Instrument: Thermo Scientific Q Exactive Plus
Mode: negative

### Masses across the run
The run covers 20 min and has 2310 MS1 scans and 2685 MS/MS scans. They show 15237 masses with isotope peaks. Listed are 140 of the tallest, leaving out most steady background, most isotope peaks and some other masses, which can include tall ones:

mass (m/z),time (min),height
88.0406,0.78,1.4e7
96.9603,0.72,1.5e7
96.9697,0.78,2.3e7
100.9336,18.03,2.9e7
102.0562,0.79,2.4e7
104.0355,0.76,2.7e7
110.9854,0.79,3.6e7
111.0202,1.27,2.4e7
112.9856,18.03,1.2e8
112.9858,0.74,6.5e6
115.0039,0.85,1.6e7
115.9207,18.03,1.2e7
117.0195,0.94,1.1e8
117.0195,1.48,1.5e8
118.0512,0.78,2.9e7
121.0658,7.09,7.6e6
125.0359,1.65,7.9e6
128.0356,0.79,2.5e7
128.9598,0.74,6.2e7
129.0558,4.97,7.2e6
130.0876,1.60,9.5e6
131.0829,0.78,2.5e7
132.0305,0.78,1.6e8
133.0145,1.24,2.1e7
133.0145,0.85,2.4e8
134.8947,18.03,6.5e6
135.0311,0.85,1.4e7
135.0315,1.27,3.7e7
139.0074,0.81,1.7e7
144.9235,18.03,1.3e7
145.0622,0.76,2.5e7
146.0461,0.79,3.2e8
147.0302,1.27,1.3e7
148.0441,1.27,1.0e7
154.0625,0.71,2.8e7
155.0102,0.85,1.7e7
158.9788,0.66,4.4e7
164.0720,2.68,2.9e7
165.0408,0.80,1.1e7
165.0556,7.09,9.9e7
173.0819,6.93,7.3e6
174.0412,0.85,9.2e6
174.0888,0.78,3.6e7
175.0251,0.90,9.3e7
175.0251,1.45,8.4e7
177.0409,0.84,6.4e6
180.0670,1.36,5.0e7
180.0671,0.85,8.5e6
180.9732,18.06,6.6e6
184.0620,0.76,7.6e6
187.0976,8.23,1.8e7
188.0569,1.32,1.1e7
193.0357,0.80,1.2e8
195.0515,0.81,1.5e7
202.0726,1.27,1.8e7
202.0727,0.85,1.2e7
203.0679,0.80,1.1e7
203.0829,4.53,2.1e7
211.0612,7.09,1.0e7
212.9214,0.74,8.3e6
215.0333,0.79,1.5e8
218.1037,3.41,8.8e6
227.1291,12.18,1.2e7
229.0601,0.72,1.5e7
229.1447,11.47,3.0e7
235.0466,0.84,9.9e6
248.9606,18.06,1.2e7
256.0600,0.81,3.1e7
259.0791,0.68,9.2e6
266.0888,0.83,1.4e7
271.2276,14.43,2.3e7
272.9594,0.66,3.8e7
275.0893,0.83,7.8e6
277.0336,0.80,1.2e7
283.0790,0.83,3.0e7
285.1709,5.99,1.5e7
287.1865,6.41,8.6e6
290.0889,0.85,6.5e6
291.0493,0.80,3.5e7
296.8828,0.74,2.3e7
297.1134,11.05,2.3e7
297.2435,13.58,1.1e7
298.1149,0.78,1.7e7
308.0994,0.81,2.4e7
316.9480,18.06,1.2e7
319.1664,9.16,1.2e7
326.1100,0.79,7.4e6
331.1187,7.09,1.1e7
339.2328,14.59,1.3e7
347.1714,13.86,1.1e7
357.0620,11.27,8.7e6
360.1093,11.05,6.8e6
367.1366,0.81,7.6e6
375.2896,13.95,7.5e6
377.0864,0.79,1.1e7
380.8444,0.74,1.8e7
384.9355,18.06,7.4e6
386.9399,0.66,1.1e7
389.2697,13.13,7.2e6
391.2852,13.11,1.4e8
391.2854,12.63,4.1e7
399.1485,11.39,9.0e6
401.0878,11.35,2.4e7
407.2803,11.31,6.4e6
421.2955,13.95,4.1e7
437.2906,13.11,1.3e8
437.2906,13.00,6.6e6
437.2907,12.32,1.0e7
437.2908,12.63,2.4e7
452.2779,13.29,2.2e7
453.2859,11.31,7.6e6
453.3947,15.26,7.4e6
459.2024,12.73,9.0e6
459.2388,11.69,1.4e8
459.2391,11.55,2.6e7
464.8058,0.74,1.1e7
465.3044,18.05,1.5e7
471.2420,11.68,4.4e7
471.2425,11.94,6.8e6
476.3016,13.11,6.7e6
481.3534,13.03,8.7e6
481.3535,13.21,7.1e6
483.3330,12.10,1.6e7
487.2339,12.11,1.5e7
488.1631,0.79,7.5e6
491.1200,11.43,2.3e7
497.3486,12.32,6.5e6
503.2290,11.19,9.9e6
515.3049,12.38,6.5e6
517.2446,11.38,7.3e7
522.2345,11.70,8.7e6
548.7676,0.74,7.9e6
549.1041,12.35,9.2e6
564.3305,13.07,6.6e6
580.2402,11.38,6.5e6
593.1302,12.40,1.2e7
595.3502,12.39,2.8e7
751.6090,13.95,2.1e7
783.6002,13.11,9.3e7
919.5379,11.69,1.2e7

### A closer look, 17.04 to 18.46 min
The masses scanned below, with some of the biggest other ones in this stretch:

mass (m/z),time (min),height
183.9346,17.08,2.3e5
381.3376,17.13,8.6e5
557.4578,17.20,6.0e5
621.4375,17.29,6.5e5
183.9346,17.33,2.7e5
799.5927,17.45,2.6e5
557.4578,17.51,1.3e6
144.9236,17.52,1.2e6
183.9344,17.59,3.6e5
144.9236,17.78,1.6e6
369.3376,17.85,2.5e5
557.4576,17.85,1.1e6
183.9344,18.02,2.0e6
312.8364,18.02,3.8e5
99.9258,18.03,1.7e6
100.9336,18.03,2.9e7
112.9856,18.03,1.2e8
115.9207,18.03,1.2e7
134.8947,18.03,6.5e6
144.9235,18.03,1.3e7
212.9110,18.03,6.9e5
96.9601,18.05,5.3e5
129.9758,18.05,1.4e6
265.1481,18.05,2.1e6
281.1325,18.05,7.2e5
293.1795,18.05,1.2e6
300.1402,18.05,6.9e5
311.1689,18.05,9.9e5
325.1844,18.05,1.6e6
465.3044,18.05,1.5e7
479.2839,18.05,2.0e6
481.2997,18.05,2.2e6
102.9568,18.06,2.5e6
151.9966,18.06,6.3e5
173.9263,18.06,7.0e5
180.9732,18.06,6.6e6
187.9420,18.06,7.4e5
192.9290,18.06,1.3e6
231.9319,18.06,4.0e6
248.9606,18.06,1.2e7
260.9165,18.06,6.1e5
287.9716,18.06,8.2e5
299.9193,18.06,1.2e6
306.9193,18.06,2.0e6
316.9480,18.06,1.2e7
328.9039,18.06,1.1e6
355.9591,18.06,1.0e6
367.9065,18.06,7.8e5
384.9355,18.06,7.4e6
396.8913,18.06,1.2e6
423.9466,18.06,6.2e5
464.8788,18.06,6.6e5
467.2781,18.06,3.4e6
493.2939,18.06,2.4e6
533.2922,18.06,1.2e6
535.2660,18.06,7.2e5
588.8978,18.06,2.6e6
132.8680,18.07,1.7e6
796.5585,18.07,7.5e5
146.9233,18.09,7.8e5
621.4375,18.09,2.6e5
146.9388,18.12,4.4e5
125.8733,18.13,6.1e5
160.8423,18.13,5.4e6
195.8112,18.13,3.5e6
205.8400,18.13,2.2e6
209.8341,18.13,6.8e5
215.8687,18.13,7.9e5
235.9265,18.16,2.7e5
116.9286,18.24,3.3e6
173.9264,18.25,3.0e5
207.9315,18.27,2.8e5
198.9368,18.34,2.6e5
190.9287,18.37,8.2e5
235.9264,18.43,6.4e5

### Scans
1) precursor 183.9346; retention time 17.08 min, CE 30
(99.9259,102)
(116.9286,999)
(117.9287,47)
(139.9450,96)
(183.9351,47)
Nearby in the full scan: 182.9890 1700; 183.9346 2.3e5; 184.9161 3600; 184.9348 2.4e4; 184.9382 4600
Reads as inorganic or metal-containing ion.

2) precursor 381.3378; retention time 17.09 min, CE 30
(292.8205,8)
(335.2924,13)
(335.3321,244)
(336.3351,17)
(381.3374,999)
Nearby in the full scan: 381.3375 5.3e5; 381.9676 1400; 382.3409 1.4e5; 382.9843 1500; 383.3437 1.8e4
Tentative composition C24H45O3-.
Assigned peaks: m/z 381.3374 C24H45O3- precursor; m/z 335.3321 C23H43O- (CH2O2 lost)

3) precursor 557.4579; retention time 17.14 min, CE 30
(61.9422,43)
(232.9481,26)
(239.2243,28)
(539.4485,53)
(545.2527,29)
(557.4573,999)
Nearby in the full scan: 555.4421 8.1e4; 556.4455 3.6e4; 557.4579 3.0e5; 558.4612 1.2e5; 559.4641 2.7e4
Composition C36H61O4-; not identified further.

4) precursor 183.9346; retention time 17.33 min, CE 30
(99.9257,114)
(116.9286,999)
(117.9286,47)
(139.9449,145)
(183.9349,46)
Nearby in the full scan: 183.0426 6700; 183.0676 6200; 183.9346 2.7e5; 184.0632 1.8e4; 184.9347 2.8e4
Reads as inorganic or metal-containing ion.

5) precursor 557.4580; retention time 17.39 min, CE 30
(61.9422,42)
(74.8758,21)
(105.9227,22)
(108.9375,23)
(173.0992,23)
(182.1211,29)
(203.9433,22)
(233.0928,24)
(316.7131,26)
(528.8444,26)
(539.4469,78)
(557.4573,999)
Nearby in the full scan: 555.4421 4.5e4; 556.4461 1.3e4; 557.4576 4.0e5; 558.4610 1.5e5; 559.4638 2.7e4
Tentative composition C36H61O4-.

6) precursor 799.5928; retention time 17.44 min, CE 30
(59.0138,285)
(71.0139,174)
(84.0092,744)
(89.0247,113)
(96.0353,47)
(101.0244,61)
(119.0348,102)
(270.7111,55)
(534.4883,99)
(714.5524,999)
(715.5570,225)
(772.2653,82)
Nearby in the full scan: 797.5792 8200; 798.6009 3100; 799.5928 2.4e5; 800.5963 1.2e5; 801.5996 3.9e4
Formula: undetermined. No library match.

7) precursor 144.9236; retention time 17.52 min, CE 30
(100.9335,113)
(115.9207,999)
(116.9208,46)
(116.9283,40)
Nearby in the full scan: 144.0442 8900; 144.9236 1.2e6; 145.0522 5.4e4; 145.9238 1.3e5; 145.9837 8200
Reads as inorganic or metal-containing ion.

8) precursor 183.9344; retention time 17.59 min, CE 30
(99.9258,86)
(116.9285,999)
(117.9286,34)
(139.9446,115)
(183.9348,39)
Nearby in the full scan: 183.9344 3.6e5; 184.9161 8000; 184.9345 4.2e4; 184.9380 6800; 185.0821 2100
Reads as inorganic or metal-containing ion.

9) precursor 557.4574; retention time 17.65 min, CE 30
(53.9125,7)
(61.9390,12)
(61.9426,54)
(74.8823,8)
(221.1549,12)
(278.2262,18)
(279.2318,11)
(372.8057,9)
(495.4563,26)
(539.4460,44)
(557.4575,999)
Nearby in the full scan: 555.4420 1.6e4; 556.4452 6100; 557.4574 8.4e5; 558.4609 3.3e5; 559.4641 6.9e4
Tentative composition C36H61O4-. Class: Fatty Acyls.
Assigned peaks: m/z 557.4575 C36H61O4- precursor; m/z 539.4460 C36H59O3- (H2O lost); m/z 495.4563 C35H59O- (CH2O3 lost); m/z 279.2318 C18H31O2-; m/z 278.2262 C18H30O2-•; m/z 221.1549 C14H21O2-

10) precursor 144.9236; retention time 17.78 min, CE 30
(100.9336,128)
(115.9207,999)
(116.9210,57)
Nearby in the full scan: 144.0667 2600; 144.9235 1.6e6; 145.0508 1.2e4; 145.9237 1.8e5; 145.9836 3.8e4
Reads as inorganic or metal-containing ion. This scan alone may not settle the call.

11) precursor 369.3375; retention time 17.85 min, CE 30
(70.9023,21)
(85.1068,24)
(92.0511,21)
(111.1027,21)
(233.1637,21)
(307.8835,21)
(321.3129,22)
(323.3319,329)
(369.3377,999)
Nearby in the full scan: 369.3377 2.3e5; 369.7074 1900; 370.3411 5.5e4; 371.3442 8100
Composition C23H45O3-; not identified further. Class: Fatty Acyls.
Assigned peaks: m/z 369.3377 C23H45O3- precursor; m/z 323.3319 C22H43O- (CH2O2 lost)

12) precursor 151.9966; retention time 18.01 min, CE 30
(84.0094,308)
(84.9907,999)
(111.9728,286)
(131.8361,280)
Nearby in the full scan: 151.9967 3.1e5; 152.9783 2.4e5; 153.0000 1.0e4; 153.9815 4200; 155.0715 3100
Tentative composition C4HF3NO2-.
Assigned peaks: m/z 84.9907 CF3O- (C3HNO lost)

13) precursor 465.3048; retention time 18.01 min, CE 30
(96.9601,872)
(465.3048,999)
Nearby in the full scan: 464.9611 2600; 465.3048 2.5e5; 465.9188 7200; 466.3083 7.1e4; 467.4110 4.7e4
[M-H]- of C27H46O4S; a weak lead is cholesterol sulfate, CC(C)CCCC(C)C1CCC2C3CC=C4CC(OS(=O)(=O)O)CCC4(C)C3CCC12C or something close to it. Class: Steroids and steroid derivatives.
Structure candidates for C27H46O4S [M-H]-, most likely first: 43% cholesterol sulfate, CC(C)CCCC(C)C1CCC2C3CC=C4CC(OS(=O)(=O)O)CCC4(C)C3CCC12C; 9% CC(CCC(C)(C)C)C1CCC2C3CC=C4CC(OS(=O)(=O)O)CCC4(C)C3CCC12C; 8% CC(C)CCCC(C)C1CC2C3CC=C4CC(OS(=O)(=O)O)CCC4(C)C3CCC2(C)C1; 3% 5a-cholest-7-en-3b-ol sulfate, CC(C)CCCC(C)C1CCC2C3=CCC4CC(OS(=O)(=O)O)CCC4(C)C3CCC21C; 3% CCCCCCCCC1CCC2C3CC=C4CC(OS(=O)(=O)O)CCC4(C)C3CCC12C; 34% something else
Assigned peaks: m/z 465.3048 C27H45O4S- precursor; m/z 96.9601 HO4S-

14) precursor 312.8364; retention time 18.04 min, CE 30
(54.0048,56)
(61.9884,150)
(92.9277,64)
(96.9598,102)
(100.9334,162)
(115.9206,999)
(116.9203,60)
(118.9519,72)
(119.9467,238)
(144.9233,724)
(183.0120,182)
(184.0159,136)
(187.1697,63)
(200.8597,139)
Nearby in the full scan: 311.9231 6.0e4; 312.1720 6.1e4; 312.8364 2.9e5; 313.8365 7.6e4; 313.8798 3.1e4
Reads as inorganic or metal-containing ion.

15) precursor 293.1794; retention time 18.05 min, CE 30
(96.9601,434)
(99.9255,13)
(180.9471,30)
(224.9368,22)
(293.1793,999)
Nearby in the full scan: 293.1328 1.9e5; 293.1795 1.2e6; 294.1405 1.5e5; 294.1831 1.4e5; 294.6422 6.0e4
C14H29O4S-; most likely C14H30O4S as [M-H]-. No structure assigned. Class: Organic sulfuric acids and derivatives.
Assigned peaks: m/z 293.1793 C14H29O4S- precursor; m/z 96.9601 HO4S-

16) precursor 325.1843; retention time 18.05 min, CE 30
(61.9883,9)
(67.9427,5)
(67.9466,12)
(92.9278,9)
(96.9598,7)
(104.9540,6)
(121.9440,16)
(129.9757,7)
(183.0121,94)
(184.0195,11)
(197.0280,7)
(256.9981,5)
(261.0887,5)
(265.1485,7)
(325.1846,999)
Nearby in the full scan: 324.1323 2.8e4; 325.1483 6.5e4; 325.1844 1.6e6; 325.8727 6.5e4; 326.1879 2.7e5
C18H29O3S-; most likely C18H30O3S as [M-H]-. No structure assigned. Class: Benzene and substituted derivatives.
Structure candidates for C18H30O3S [M-H]-, most likely first: 19% 4-dodecan-3-ylbenzenesulfonic acid, CCCCCCCCCC(CC)c1ccc(S(=O)(=O)O)cc1; 10% 4-dodecan-2-ylbenzenesulfonic acid, CCCCCCCCCCC(C)c1ccc(S(=O)(=O)O)cc1; 5% Dodecylbenzenesulfonic acid, CCCCCCCCCCCCc1ccc(S(=O)(=O)O)cc1; 66% something else
Assigned peaks: m/z 325.1846 C18H29O3S- precursor; m/z 197.0280 C9H9O3S-; m/z 184.0195 C8H8O3S-•; m/z 183.0121 C8H7O3S-

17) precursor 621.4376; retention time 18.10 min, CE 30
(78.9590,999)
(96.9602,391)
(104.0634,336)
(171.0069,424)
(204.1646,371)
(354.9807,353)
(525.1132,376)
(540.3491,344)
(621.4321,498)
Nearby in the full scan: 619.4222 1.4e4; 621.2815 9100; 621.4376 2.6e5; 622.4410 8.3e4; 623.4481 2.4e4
Tentative composition C36H61O8-. This scan alone may not settle the call. Much of the strong signal is not assigned to this ion.

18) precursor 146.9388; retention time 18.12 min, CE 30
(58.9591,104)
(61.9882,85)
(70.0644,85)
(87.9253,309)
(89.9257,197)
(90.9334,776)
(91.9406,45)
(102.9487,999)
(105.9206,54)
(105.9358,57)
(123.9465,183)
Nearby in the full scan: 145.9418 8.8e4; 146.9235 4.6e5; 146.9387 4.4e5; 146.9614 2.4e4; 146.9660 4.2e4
Reads as inorganic or metal-containing ion. The spectrum may be mixed.

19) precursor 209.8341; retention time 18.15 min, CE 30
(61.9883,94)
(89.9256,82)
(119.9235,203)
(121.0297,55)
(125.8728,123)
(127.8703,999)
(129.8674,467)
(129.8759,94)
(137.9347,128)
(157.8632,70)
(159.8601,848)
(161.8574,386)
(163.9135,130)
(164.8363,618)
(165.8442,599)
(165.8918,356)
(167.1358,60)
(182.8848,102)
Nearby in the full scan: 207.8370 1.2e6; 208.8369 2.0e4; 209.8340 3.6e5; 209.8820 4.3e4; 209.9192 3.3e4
Reads as inorganic or metal-containing ion.

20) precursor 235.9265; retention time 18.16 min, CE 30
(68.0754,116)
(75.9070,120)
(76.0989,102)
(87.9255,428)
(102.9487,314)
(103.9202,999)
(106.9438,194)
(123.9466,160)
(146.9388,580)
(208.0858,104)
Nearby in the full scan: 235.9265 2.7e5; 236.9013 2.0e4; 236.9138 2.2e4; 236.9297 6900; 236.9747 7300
Reads as inorganic or metal-containing ion.

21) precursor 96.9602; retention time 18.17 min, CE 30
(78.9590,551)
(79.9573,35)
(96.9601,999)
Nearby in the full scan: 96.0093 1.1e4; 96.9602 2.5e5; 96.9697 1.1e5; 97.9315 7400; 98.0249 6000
Tentative composition HO4S-. May be an in-source fragment.

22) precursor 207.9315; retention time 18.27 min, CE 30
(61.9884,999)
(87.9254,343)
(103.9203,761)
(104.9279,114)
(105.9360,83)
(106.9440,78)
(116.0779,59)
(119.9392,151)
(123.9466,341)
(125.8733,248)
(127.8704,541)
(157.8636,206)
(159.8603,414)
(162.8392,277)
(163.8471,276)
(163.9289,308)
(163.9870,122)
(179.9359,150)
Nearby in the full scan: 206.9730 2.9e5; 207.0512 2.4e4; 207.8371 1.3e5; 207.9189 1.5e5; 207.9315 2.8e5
Reads as inorganic or metal-containing ion. The spectrum may be mixed.

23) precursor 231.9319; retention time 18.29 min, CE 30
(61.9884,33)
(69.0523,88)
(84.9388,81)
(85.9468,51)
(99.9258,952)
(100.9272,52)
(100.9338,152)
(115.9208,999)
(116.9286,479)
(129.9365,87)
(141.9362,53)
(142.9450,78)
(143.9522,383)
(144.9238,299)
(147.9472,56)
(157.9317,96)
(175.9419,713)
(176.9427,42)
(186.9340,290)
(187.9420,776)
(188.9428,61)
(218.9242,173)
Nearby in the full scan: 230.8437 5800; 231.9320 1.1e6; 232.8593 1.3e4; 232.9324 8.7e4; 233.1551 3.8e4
Reads as inorganic or metal-containing ion.

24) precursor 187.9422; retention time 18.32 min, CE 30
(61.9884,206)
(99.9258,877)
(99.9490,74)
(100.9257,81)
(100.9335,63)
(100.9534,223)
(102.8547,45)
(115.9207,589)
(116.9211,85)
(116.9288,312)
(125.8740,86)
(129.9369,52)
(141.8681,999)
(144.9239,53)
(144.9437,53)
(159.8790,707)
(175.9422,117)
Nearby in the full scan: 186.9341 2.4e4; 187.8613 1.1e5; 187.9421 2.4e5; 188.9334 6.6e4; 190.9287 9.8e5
Reads as inorganic or metal-containing ion.

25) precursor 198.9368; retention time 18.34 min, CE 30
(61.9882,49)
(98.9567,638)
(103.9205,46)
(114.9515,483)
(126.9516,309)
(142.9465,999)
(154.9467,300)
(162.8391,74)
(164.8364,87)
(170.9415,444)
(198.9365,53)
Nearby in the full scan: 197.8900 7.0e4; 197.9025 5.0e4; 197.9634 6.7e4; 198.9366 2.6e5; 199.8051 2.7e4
Reads as inorganic or metal-containing ion.

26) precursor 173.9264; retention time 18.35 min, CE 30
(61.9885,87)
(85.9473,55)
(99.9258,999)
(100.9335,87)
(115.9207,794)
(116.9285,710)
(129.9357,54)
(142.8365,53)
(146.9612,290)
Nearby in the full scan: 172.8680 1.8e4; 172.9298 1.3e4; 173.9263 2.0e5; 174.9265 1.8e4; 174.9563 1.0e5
Reads as inorganic or metal-containing ion.

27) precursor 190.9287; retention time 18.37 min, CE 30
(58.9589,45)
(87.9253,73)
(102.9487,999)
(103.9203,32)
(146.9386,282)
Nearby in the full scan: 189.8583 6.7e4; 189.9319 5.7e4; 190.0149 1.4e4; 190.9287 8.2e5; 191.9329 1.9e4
Reads as inorganic or metal-containing ion.

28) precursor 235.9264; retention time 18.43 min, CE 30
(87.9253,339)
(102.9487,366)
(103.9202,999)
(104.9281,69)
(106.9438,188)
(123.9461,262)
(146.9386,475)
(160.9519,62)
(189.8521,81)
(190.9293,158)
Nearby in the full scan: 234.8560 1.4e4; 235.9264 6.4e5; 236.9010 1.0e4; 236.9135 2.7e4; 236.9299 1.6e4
Reads as inorganic or metal-containing ion.

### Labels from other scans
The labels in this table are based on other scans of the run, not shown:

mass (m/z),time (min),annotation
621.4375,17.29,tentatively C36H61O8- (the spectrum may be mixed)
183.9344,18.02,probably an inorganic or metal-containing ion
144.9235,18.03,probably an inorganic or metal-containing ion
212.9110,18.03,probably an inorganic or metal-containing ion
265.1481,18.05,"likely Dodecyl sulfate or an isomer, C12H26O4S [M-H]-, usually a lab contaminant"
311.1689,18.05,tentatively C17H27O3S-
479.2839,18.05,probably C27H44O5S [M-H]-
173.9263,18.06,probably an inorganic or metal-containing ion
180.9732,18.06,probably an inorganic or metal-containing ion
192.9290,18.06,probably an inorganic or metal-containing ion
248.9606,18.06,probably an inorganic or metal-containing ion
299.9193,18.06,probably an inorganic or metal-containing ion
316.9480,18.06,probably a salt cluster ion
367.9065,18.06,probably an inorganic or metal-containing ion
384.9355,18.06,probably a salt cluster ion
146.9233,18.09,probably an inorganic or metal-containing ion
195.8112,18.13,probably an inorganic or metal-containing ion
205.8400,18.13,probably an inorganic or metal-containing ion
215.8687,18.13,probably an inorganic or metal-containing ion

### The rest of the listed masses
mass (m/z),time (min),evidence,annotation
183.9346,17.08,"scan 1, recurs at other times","probably an inorganic or metal-containing ion (perhaps background, or a peak's tail)"
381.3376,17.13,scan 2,tentatively C24H45O3-
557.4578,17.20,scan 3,probably C36H61O4-
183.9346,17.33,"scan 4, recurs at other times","probably an inorganic or metal-containing ion (perhaps background, or a peak's tail)"
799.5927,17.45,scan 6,unlabelled
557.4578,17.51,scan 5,tentatively C36H61O4-
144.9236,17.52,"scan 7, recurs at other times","probably an inorganic or metal-containing ion (perhaps background, or a peak's tail)"
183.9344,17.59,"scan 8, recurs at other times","probably an inorganic or metal-containing ion (perhaps background, or a peak's tail)"
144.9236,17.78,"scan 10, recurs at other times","probably an inorganic or metal-containing ion (perhaps background, or a peak's tail)"
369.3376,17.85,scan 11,C23H45O3-
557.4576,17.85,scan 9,tentatively C36H61O4-
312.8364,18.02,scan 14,probably an inorganic or metal-containing ion
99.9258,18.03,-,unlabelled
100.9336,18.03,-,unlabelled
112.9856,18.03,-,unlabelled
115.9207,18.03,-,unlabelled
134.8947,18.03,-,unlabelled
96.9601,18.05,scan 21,tentatively HO4S-
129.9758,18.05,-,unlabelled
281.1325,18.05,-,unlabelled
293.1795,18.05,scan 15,probably C14H30O4S [M-H]-
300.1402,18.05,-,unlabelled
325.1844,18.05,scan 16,probably C18H30O3S [M-H]-
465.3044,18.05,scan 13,"tentatively cholesterol sulfate or an isomer, C27H46O4S [M-H]-"
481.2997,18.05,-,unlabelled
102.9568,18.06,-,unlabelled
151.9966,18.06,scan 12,tentatively C4HF3NO2-
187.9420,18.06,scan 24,probably an inorganic or metal-containing ion
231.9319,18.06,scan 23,probably an inorganic or metal-containing ion
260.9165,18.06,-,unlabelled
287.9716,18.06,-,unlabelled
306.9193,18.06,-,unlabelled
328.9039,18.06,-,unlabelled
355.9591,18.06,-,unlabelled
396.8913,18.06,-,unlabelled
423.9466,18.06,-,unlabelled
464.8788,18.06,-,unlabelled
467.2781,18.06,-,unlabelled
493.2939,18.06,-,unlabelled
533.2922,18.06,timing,probably [M-H+HCOONa]- of the molecule that gives 465.3044 (tentatively cholesterol sulfate or an isomer)
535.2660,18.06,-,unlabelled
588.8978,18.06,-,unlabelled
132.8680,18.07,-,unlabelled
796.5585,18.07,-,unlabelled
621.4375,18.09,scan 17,tentatively C36H61O8- (the spectrum may be mixed)
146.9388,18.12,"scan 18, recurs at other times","probably an inorganic or metal-containing ion (perhaps background, or a peak's tail)"
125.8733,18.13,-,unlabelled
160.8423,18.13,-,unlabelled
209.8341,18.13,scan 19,probably an inorganic or metal-containing ion
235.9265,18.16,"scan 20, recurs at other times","probably an inorganic or metal-containing ion (perhaps background, or a peak's tail)"
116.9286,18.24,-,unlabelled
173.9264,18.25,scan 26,probably an inorganic or metal-containing ion
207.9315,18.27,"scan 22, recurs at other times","probably an inorganic or metal-containing ion (perhaps background, or a peak's tail)"
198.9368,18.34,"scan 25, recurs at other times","probably an inorganic or metal-containing ion (perhaps background, or a peak's tail)"
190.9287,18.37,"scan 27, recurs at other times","probably an inorganic or metal-containing ion (perhaps background, or a peak's tail)"
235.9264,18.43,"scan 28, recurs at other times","probably an inorganic or metal-containing ion (perhaps background, or a peak's tail)"

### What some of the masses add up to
- At 18.05 min, 2 masses probably come from one molecule, tentatively cholesterol sulfate or an isomer (C27H46O4S): 465.3044 [M-H]- and 533.2922 [M-H+HCOONa]-.